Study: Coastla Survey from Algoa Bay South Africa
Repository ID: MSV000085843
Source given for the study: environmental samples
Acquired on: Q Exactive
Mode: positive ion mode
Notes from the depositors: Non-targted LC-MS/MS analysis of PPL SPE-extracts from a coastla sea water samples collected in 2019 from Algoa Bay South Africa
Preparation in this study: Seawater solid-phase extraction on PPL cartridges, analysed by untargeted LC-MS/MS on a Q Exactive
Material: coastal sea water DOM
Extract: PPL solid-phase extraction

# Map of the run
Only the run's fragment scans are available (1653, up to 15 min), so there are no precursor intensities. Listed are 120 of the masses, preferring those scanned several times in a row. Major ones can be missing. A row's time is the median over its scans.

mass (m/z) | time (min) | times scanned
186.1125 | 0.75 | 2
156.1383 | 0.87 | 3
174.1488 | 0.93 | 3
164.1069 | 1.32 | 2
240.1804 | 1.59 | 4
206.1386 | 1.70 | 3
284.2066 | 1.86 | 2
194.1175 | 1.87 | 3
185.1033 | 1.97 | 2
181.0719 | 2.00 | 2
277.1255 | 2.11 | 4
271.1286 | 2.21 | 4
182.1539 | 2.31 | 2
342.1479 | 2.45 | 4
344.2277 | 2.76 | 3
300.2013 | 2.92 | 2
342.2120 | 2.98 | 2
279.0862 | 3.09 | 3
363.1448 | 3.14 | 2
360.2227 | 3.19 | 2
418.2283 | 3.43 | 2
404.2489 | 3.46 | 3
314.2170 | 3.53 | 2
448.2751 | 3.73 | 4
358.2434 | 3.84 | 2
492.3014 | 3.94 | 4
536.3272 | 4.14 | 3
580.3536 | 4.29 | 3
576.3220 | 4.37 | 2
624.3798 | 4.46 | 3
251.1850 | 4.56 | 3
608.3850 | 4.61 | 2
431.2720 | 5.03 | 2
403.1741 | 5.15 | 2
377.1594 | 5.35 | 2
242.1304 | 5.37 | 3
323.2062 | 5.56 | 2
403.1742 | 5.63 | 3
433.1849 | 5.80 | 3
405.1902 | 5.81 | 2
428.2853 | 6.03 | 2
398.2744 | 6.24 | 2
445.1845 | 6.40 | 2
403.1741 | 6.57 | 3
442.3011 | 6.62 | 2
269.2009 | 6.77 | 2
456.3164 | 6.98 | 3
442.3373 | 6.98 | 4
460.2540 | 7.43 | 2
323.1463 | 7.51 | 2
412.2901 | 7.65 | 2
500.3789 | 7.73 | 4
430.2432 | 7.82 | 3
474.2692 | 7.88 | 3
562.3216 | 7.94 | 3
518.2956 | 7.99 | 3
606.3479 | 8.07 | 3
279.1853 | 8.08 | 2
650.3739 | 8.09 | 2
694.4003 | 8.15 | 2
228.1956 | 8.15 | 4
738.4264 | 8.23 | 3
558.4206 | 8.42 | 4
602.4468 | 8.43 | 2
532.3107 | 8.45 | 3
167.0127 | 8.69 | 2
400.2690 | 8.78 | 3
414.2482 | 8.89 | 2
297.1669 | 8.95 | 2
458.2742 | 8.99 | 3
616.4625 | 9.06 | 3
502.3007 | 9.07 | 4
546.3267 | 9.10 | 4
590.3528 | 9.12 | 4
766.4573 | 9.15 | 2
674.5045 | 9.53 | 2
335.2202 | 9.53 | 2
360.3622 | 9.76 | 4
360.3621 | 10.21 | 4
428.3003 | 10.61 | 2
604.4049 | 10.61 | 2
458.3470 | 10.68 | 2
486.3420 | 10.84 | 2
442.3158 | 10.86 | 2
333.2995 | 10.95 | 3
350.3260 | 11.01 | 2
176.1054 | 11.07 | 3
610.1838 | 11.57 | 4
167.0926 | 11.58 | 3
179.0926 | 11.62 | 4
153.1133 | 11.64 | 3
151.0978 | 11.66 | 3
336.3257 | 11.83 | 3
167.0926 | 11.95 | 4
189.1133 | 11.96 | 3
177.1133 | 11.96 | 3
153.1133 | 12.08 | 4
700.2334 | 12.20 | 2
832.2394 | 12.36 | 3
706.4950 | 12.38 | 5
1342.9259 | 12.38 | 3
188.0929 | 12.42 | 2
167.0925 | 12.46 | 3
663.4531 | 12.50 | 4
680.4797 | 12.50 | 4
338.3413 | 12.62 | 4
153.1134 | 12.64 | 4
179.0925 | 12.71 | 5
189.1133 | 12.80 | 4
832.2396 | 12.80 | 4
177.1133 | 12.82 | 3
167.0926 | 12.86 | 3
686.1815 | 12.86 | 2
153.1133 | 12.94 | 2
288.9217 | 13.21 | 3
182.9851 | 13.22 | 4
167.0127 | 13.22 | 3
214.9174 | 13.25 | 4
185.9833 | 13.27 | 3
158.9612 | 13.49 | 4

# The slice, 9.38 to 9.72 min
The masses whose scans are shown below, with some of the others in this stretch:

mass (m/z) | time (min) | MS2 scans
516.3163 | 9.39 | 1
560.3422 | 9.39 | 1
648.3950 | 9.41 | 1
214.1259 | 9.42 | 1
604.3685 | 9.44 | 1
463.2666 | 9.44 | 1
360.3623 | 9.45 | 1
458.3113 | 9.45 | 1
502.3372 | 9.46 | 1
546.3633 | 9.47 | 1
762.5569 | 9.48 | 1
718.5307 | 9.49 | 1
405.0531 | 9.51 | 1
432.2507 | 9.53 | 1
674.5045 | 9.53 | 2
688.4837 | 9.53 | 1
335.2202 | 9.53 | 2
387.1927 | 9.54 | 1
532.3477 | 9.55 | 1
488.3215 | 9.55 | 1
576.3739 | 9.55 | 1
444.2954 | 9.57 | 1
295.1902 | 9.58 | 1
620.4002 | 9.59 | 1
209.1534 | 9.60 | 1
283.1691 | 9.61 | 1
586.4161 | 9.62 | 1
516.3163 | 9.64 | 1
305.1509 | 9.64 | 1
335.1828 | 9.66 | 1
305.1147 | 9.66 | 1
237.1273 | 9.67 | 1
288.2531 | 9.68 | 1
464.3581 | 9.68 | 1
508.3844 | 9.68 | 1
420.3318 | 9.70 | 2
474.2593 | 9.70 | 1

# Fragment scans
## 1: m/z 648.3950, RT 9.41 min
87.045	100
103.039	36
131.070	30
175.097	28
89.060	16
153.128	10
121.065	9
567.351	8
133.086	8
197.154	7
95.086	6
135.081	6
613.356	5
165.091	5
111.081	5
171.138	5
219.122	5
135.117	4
Ion C32H58NO12+, likely [M+NH4]+ of C32H54O12; structure open. (p = 0.98).
Fragment ions: m/z 197.154 C12H21O2+; m/z 175.097 C8H15O4+; m/z 171.138 C10H19O2+; m/z 165.091 C10H13O2+; m/z 153.128 C10H17O+; m/z 135.117 C10H15+; m/z 135.081 C9H11O+; m/z 133.086 C6H13O3+; m/z 131.070 C6H11O3+; m/z 121.065 C8H9O+; m/z 111.081 C7H11O+; m/z 103.039 C4H7O3+; m/z 95.086 C7H11+; m/z 89.060 C4H9O2+; m/z 87.045 C4H7O2+

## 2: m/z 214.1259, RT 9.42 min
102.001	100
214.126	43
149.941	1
Octhilinone, CCCCCCCCn1sccc1=O; C11H19NOS, [M+H]+. No standard was run. (p = 0.93).
Ranked candidates for C11H19NOS [M+H]+: Octhilinone, CCCCCCCCn1sccc1=O: 0.93; 2-octoxy-1,3-thiazole, CCCCCCCCOc1nccs1: 0.03; something else: 0.04
Fragment ions: m/z 214.126 C11H20NOS+ precursor; m/z 102.001 C3H4NOS+

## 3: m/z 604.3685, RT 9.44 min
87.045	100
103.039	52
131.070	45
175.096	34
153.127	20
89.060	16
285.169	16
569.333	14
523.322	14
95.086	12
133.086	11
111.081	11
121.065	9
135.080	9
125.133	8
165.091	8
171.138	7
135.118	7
Ion C30H54NO11+, likely [M+NH4]+ of C30H50O11; structure open. (p = 0.86).
Fragment ions: m/z 569.333 C30H49O10+ (H2O + NH3 lost); m/z 175.096 C8H15O4+; m/z 171.138 C10H19O2+; m/z 165.091 C10H13O2+; m/z 153.127 C10H17O+; m/z 135.118 C10H15+; m/z 135.080 C9H11O+; m/z 133.086 C6H13O3+; m/z 131.070 C6H11O3+; m/z 125.133 C9H17+; m/z 121.065 C8H9O+; m/z 111.081 C7H11O+; m/z 103.039 C4H7O3+; m/z 95.086 C7H11+; m/z 89.060 C4H9O2+; m/z 87.045 C4H7O2+

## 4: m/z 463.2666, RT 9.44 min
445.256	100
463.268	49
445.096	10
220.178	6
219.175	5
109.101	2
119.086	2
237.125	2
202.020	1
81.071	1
Best ion formula, uncertain: C24H40NaO7+. (p = 0.52).
Fragment ions: m/z 463.268 C24H40NaO7+ precursor; m/z 445.256 C24H38NaO6+ (H2O lost); m/z 219.175 C15H23O+

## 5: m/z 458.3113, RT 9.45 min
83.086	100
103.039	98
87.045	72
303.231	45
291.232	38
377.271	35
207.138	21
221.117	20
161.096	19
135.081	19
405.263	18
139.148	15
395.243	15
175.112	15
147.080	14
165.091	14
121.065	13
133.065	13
Ion C24H44NO7+, likely [M+NH4]+ of C24H40O7; structure open. (p = 0.75).
Fragment ions: m/z 395.243 C22H35O6+; m/z 291.232 C19H31O2+; m/z 221.117 C13H17O3+; m/z 207.138 C13H19O2+; m/z 175.112 C12H15O+; m/z 165.091 C10H13O2+; m/z 161.096 C11H13O+; m/z 147.080 C10H11O+; m/z 139.148 C10H19+; m/z 135.081 C9H11O+; m/z 133.065 C9H9O+; m/z 121.065 C8H9O+; m/z 103.039 C4H7O3+; m/z 87.045 C4H7O2+; m/z 83.086 C6H11+

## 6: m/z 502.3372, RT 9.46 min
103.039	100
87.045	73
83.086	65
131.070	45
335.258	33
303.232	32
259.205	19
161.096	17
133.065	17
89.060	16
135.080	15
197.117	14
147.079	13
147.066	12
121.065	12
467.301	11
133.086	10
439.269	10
Ion C26H48NO8+, likely [M+NH4]+ of C26H44O8; structure open. (p = 0.96).
Fragment ions: m/z 467.301 C26H43O7+ (H2O + NH3 lost); m/z 439.269 C24H39O7+; m/z 335.258 C21H35O3+; m/z 197.117 C11H17O3+; m/z 161.096 C11H13O+; m/z 147.066 C6H11O4+; m/z 135.080 C9H11O+; m/z 133.086 C6H13O3+; m/z 133.065 C9H9O+; m/z 131.070 C6H11O3+; m/z 121.065 C8H9O+; m/z 103.039 C4H7O3+; m/z 89.060 C4H9O2+; m/z 87.045 C4H7O2+; m/z 83.086 C6H11+

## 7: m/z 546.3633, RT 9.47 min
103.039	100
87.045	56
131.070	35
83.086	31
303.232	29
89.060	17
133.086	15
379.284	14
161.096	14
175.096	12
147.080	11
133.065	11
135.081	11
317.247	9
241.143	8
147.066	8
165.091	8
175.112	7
Ion C28H52NO9+, likely [M+NH4]+ of C28H48O9; structure open. (p = 0.98).
Ranked candidates for C28H48O9 [M+NH4]+: CCCCCCCCc1ccc(OCCOCCOCCOCCOCCOCCOCC(=O)O)cc1: 0.18; something else: 0.82
Fragment ions: m/z 241.143 C13H21O4+; m/z 175.112 C12H15O+; m/z 175.096 C8H15O4+; m/z 165.091 C10H13O2+; m/z 161.096 C11H13O+; m/z 147.080 C10H11O+; m/z 147.066 C6H11O4+; m/z 135.081 C9H11O+; m/z 133.086 C6H13O3+; m/z 133.065 C9H9O+; m/z 131.070 C6H11O3+; m/z 103.039 C4H7O3+; m/z 89.060 C4H9O2+; m/z 87.045 C4H7O2+; m/z 83.086 C6H11+

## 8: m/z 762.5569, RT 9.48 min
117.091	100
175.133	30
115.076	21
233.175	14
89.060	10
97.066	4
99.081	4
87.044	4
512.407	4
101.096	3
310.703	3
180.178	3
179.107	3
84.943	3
Low-mass fragments fit 117.091 C6H13O2+, 115.076 C6H11O2+, 89.060 C4H9O2+. No confident formula. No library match.

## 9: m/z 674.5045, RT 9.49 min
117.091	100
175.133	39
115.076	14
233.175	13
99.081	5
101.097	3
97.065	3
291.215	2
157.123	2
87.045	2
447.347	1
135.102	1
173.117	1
[M+NH4]+ of C33H68O12, probably PPG (11), CC(O)COC(C)COC(C)COC(C)COC(C)COC(C)COC(C)COC(C)COC(C)COC(C)COC(C)CO. (p = 0.71). Likely class: Organooxygen compounds.
Ranked candidates for C33H68O12 [M+NH4]+: PPG (11), CC(O)COC(C)COC(C)COC(C)COC(C)COC(C)COC(C)COC(C)COC(C)COC(C)COC(C)CO: 0.71; something else: 0.29
Fragment ions: m/z 233.175 C12H25O4+; m/z 175.133 C9H19O3+; m/z 117.091 C6H13O2+; m/z 115.076 C6H11O2+; m/z 99.081 C6H11O+

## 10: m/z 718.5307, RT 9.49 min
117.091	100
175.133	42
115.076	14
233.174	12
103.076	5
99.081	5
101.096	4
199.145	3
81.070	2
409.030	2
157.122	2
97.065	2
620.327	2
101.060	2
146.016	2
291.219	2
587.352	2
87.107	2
Ion C35H76NO13+, likely [M+NH4]+ of C35H72O13; structure open. (p = 0.97).
Ranked candidates for C35H72O13 [M+NH4]+: CC(O)COC(C)COC(C)COC(C)COC(C)COC(C)COC(C)COC(C)COC(C)COC(C)COC(C)COCCO (in silico): 0.12; CC(CO)OCC(C)OCC(C)OCC(C)OCC(C)OCC(C)OCC(C)OCC(C)OCC(C)OCC(C)OCC(C)OCCO (in silico): 0.04; something else: 0.84
Fragment ions: m/z 175.133 C9H19O3+; m/z 117.091 C6H13O2+; m/z 115.076 C6H11O2+; m/z 103.076 C5H11O2+; m/z 101.096 C6H13O+; m/z 99.081 C6H11O+

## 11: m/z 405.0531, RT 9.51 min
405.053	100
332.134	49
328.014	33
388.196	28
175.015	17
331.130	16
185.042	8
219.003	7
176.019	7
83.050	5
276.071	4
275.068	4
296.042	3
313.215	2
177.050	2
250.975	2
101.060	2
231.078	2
Ion C24H18ClS2+, likely [M]+ of C24H18ClS2; structure open.

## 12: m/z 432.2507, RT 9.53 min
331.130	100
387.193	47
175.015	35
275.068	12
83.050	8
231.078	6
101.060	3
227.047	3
Neutral losses: C2H7N to 387.193. Ranked ion formulas (unconfirmed): C21H39NO6P+, score 0.61. If right, neutral C21H38NO6P, [M+H]+. Under C21H39NO6P+: fragment formulas: 387.193 C19H32O6P+, 331.130 C15H24O6P+, 275.068 C11H16O6P+, 231.078 C10H16O4P+, 175.015 C6H8O4P+, 83.050 C5H7O+. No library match.

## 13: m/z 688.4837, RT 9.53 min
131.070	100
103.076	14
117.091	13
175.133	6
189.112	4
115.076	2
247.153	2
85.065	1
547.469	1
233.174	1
Ion C33H70NO13+, likely [M+NH4]+ of C33H66O13; structure open. (p = 0.98).
Ranked candidates for C33H66O13 [M+NH4]+: CC(O)COC(C)COC(C)COC(C)COC(C)COC(C)COC(C)COC(C)COC(C)COC(C)COC(C)C(=O)O (in silico): 0.12; CC(O)COC(C)COC(C)COC(C)COC(C)COC(C)COC(C)COC(C)COC(C)COC(C)COCCC(=O)O: 0.06; something else: 0.82
Fragment ions: m/z 189.112 C9H17O4+; m/z 175.133 C9H19O3+; m/z 131.070 C6H11O3+; m/z 117.091 C6H13O2+; m/z 103.076 C5H11O2+

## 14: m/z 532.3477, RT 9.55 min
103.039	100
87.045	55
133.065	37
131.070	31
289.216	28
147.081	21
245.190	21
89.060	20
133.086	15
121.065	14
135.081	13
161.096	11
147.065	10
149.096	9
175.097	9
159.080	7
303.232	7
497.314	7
Ion C27H50NO9+, likely [M+NH4]+ of C27H46O9; structure open. (p = 0.93). Likely class: Benzene and substituted derivatives.
Fragment ions: m/z 289.216 C19H29O2+; m/z 245.190 C17H25O+; m/z 175.097 C8H15O4+; m/z 161.096 C11H13O+; m/z 159.080 C11H11O+; m/z 149.096 C10H13O+; m/z 147.081 C10H11O+; m/z 147.065 C6H11O4+; m/z 135.081 C9H11O+; m/z 133.086 C6H13O3+; m/z 133.065 C9H9O+; m/z 131.070 C6H11O3+; m/z 121.065 C8H9O+; m/z 103.039 C4H7O3+; m/z 89.060 C4H9O2+; m/z 87.045 C4H7O2+

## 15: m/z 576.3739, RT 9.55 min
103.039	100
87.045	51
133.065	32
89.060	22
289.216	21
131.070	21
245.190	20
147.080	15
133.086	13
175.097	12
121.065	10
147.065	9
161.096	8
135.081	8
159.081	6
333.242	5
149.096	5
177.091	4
Ion C29H54NO10+, likely [M+NH4]+ of C29H50O10; structure open. (p = 0.91).
Fragment ions: m/z 289.216 C19H29O2+; m/z 245.190 C17H25O+; m/z 177.091 C11H13O2+; m/z 175.097 C8H15O4+; m/z 161.096 C11H13O+; m/z 159.081 C11H11O+; m/z 149.096 C10H13O+; m/z 147.080 C10H11O+; m/z 147.065 C6H11O4+; m/z 135.081 C9H11O+; m/z 133.086 C6H13O3+; m/z 133.065 C9H9O+; m/z 131.070 C6H11O3+; m/z 121.065 C8H9O+; m/z 103.039 C4H7O3+; m/z 89.060 C4H9O2+; m/z 87.045 C4H7O2+

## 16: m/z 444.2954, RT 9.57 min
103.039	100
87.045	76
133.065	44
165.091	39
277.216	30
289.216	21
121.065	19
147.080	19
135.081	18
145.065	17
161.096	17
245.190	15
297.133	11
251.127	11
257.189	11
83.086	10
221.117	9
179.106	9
Ion C23H42NO7+, likely [M+NH4]+ of C23H38O7; structure open. (p = 0.85).
Fragment ions: m/z 277.216 C18H29O2+; m/z 221.117 C13H17O3+; m/z 179.106 C11H15O2+; m/z 165.091 C10H13O2+; m/z 161.096 C11H13O+; m/z 147.080 C10H11O+; m/z 145.065 C10H9O+; m/z 135.081 C9H11O+; m/z 133.065 C9H9O+; m/z 121.065 C8H9O+; m/z 103.039 C4H7O3+; m/z 87.045 C4H7O2+; m/z 83.086 C6H11+

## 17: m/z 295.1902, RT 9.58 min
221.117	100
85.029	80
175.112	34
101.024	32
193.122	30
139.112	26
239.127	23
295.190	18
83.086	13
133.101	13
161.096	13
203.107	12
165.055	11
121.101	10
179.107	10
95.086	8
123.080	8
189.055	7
Ion C17H27O4+, likely [M+H]+ of C17H26O4; structure open. (p = 0.85).
Fragment ions: m/z 295.190 C17H27O4+ precursor; m/z 239.127 C13H19O4+ (C4H8 lost); m/z 221.117 C13H17O3+ (C4H10O lost); m/z 193.122 C12H17O2+; m/z 179.107 C11H15O2+; m/z 175.112 C12H15O+; m/z 165.055 C9H9O3+; m/z 161.096 C11H13O+; m/z 139.112 C9H15O+; m/z 133.101 C10H13+; m/z 123.080 C8H11O+; m/z 121.101 C9H13+; m/z 101.024 C4H5O3+; m/z 95.086 C7H11+; m/z 85.029 C4H5O2+; m/z 83.086 C6H11+

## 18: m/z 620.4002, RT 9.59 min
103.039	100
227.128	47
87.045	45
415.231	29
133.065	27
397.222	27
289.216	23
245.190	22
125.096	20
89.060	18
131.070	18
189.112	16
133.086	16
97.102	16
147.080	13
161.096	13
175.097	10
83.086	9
Ion C31H58NO11+, likely [M+NH4]+ of C31H54O11; structure open. (p = 0.86).
Fragment ions: m/z 245.190 C17H25O+; m/z 227.128 C12H19O4+; m/z 189.112 C9H17O4+; m/z 175.097 C8H15O4+; m/z 161.096 C11H13O+; m/z 147.080 C10H11O+; m/z 133.086 C6H13O3+; m/z 133.065 C9H9O+; m/z 131.070 C6H11O3+; m/z 125.096 C8H13O+; m/z 103.039 C4H7O3+; m/z 97.102 C7H13+; m/z 89.060 C4H9O2+; m/z 87.045 C4H7O2+; m/z 83.086 C6H11+

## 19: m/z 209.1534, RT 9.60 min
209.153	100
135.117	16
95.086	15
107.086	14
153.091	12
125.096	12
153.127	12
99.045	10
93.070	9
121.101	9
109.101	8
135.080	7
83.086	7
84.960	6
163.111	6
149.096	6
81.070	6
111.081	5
Ion formula C13H21O2+; adduct and structure open. (p = 1.00).
Fragment ions: m/z 209.153 C13H21O2+ precursor; m/z 163.111 C11H15O+ (C2H6O lost); m/z 153.127 C10H17O+ (C3H4O lost); m/z 153.091 C9H13O2+ (C4H8 lost); m/z 149.096 C10H13O+ (C3H8O lost); m/z 135.117 C10H15+ (C3H6O2 lost); m/z 135.080 C9H11O+ (C4H10O lost); m/z 125.096 C8H13O+ (C5H8O lost); m/z 121.101 C9H13+ (C4H8O2 lost); m/z 111.081 C7H11O+ (C6H10O lost); m/z 109.101 C8H13+; m/z 107.086 C8H11+; m/z 99.045 C5H7O2+; m/z 95.086 C7H11+; m/z 93.070 C7H9+; m/z 83.086 C6H11+; m/z 81.070 C6H9+

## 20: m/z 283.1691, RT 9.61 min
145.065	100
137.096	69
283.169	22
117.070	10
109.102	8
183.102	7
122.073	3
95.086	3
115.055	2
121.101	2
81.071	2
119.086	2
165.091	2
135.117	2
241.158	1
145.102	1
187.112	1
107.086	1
Ion formula C19H23O2+; adduct and structure open. (p = 1.00).
Fragment ions: m/z 283.169 C19H23O2+ precursor; m/z 145.065 C10H9O+; m/z 137.096 C9H13O+; m/z 117.070 C9H9+; m/z 109.102 C8H13+

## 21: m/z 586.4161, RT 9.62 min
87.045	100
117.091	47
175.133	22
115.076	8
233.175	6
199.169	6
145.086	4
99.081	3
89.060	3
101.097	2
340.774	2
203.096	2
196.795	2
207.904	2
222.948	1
Ion C28H60NO11+, likely [M+NH4]+ of C28H56O11; structure open. (p = 0.93).
Fragment ions: m/z 233.175 C12H25O4+; m/z 199.169 C12H23O2+; m/z 175.133 C9H19O3+; m/z 117.091 C6H13O2+; m/z 115.076 C6H11O2+; m/z 87.045 C4H7O2+

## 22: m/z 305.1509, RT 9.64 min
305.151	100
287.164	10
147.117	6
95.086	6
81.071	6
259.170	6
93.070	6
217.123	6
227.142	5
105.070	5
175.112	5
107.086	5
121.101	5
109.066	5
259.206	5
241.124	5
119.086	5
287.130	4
Ion C19H22NaO2+, likely [M+Na]+ of C19H22O2; structure open. Another ion of the same compound would help confirm this. (p = 0.81).
Fragment ions: m/z 305.151 C19H22NaO2+ precursor; m/z 241.124 C16H17O2+ (C3H5Na lost); m/z 217.123 C14H17O2+ (C5H5Na lost); m/z 175.112 C12H15O+; m/z 147.117 C11H15+; m/z 121.101 C9H13+; m/z 119.086 C9H11+; m/z 109.066 C7H9O+; m/z 107.086 C8H11+; m/z 105.070 C8H9+; m/z 95.086 C7H11+; m/z 93.070 C7H9+; m/z 81.071 C6H9+

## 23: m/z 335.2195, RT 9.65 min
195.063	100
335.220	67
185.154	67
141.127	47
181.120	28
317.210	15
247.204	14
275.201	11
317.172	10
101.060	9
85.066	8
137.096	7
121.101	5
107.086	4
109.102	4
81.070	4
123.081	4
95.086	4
Best ion formula, uncertain: C18H32NaO4+. Another ion of the same compound would help confirm this. (p = 0.61).
Fragment ions: m/z 335.220 C18H32NaO4+ precursor; m/z 317.210 C18H30NaO3+ (H2O lost); m/z 275.201 C18H27O2+; m/z 247.204 C15H28NaO+ (C3H4O3 lost); m/z 195.063 C8H12NaO4+; m/z 185.154 C11H21O2+; m/z 181.120 C9H18NaO2+; m/z 141.127 C9H17O+; m/z 137.096 C9H13O+; m/z 121.101 C9H13+; m/z 109.102 C8H13+; m/z 107.086 C8H11+; m/z 101.060 C5H9O2+; m/z 85.066 C5H9O+; m/z 81.070 C6H9+

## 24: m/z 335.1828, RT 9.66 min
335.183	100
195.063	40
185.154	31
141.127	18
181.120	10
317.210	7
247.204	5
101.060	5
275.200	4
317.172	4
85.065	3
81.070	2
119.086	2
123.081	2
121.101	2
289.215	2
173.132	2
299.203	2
Ion C17H28NaO5+, likely [M+Na]+ of C17H28O5; structure open. (p = 0.80).
Fragment ions: m/z 335.183 C17H28NaO5+ precursor; m/z 317.172 C17H26NaO4+ (H2O lost); m/z 247.204 C15H28NaO+ (C2O4 lost); m/z 195.063 C8H12NaO4+; m/z 185.154 C11H21O2+; m/z 181.120 C9H18NaO2+; m/z 141.127 C9H17O+; m/z 123.081 C8H11O+; m/z 121.101 C9H13+; m/z 119.086 C9H11+; m/z 101.060 C5H9O2+; m/z 85.065 C5H9O+; m/z 81.070 C6H9+

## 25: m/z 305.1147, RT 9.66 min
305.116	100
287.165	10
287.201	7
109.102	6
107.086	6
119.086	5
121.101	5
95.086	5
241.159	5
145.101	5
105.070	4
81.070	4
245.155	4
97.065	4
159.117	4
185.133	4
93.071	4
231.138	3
Low-mass fragments fit 159.117 C12H15+, 145.101 C11H13+, 121.101 C9H13+, 119.086 C9H11+, 109.102 C8H13+, 107.086 C8H11+, 105.070 C8H9+, 97.065 C6H9O+, 95.086 C7H11+, 93.071 C7H9+, 81.070 C6H9+. No confident formula. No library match.

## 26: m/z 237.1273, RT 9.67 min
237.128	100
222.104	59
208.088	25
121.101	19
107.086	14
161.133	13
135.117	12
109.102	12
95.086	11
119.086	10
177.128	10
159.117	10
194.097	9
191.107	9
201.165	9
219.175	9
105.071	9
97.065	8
Best ion formula, uncertain: C17H17O+. (p = 0.80).
Fragment ions: m/z 237.128 C17H17O+ precursor; m/z 222.104 C16H14O+•; m/z 208.088 C15H12O+•; m/z 121.101 C9H13+; m/z 119.086 C9H11+; m/z 107.086 C8H11+; m/z 105.071 C8H9+; m/z 97.065 C6H9O+; m/z 95.086 C7H11+

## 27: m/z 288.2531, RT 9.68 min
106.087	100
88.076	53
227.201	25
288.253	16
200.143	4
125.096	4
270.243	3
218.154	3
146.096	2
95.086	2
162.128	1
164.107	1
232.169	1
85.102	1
[M+H]+ of C16H33NO3: Lauryl diethanolamide, CCCCCCCCCCCC(=O)N(CCO)CCO, or an isomer much like it. (p = 0.99). Likely class: Fatty Acyls.
Ranked candidates for C16H33NO3 [M+H]+: Lauryl diethanolamide, CCCCCCCCCCCC(=O)N(CCO)CCO: 0.16; something else: 0.84
Fragment ions: m/z 288.253 C16H34NO3+ precursor; m/z 227.201 C14H27O2+ (C2H7NO lost); m/z 106.087 C4H12NO2+; m/z 88.076 C4H10NO+

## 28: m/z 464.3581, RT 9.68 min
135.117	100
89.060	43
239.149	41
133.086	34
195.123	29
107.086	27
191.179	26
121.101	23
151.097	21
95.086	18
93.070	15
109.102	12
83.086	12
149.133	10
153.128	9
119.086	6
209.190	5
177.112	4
Ion C24H50NO7+, likely [M+NH4]+ of C24H46O7; structure open. This scan alone may not settle the call. (p = 0.80).
Fragment ions: m/z 239.149 C10H23O6+; m/z 209.190 C14H25O+; m/z 195.123 C8H19O5+; m/z 191.179 C14H23+; m/z 153.128 C10H17O+; m/z 151.097 C6H15O4+; m/z 149.133 C11H17+; m/z 135.117 C10H15+; m/z 121.101 C9H13+; m/z 119.086 C9H11+; m/z 109.102 C8H13+; m/z 107.086 C8H11+; m/z 95.086 C7H11+; m/z 93.070 C7H9+; m/z 83.086 C6H11+

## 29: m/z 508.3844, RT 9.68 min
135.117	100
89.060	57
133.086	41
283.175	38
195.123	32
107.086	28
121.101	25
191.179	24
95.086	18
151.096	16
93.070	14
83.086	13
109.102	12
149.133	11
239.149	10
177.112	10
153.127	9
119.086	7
Ion C26H54NO8+, likely [M+NH4]+ of C26H50O8; structure open. (p = 0.77).
Fragment ions: m/z 283.175 C12H27O7+; m/z 239.149 C10H23O6+; m/z 195.123 C8H19O5+; m/z 191.179 C14H23+; m/z 177.112 C8H17O4+; m/z 153.127 C10H17O+; m/z 151.096 C6H15O4+; m/z 149.133 C11H17+; m/z 135.117 C10H15+; m/z 133.086 C6H13O3+; m/z 121.101 C9H13+; m/z 119.086 C9H11+; m/z 109.102 C8H13+; m/z 107.086 C8H11+; m/z 95.086 C7H11+; m/z 93.070 C7H9+; m/z 89.060 C4H9O2+; m/z 83.086 C6H11+

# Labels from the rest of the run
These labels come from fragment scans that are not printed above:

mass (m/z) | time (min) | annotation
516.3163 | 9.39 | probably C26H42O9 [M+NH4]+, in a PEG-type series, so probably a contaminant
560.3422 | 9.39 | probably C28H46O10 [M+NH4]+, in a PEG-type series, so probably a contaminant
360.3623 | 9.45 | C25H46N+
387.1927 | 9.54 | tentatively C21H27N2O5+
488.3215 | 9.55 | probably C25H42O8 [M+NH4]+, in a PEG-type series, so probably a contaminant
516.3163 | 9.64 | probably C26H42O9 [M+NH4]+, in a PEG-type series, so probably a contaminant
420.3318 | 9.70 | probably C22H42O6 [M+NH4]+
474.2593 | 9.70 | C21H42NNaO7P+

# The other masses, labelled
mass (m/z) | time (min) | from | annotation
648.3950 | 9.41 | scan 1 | probably C32H54O12 [M+NH4]+, in a PEG-type series, so probably a contaminant
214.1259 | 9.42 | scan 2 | Octhilinone, C11H19NOS [M+H]+, usually a lab contaminant
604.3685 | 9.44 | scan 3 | probably C30H50O11 [M+NH4]+, in a PEG-type series, so probably a contaminant
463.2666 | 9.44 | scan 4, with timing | probably [M+Na]+ of the molecule that gives 458.3113 (C24H40O7)
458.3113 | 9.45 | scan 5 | probably C24H40O7 [M+NH4]+
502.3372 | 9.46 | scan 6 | probably C26H44O8 [M+NH4]+
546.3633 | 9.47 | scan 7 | probably C28H48O9 [M+NH4]+
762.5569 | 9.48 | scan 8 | unknown
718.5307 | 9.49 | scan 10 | probably C35H72O13 [M+NH4]+
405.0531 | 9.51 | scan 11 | probably C24H18ClS2 [M]+
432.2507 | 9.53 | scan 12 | unknown
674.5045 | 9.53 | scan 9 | likely PPG (11), C33H68O12 [M+NH4]+, usually a lab contaminant
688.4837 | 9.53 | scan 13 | probably C33H66O13 [M+NH4]+
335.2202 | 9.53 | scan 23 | tentatively C18H32NaO4+
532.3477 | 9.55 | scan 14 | probably C27H46O9 [M+NH4]+, in a PEG-type series, so probably a contaminant
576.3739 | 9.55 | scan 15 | probably C29H50O10 [M+NH4]+, in a PEG-type series, so probably a contaminant
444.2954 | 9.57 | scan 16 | probably C23H38O7 [M+NH4]+, in a PEG-type series, so probably a contaminant
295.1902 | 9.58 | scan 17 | probably C17H26O4 [M+H]+
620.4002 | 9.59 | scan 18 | probably C31H54O11 [M+NH4]+, in a PEG-type series, so probably a contaminant
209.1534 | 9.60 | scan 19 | C13H21O2+
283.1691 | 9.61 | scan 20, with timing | probably [M+H]+ of the molecule that gives 305.1509 (C19H22O2)
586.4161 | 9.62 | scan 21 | probably C28H56O11 [M+NH4]+
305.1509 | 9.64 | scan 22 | probably C19H22O2 [M+Na]+
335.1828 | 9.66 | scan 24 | probably C17H28O5 [M+Na]+
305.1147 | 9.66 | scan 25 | unknown
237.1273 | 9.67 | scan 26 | tentatively C17H17O+
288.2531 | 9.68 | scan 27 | Lauryl diethanolamide or an isomer, C16H33NO3 [M+H]+, usually a lab contaminant
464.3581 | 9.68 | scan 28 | probably C24H46O7 [M+NH4]+
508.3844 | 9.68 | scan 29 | probably C26H50O8 [M+NH4]+

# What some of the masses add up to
- At 9.45 min, 2 masses probably come from one molecule, C24H40O7: 458.3113 [M+NH4]+ and 463.2666 [M+Na]+.
- At 9.64 min, 2 masses probably come from one molecule, C19H22O2: 305.1509 [M+Na]+ and 283.1691 [M+H]+.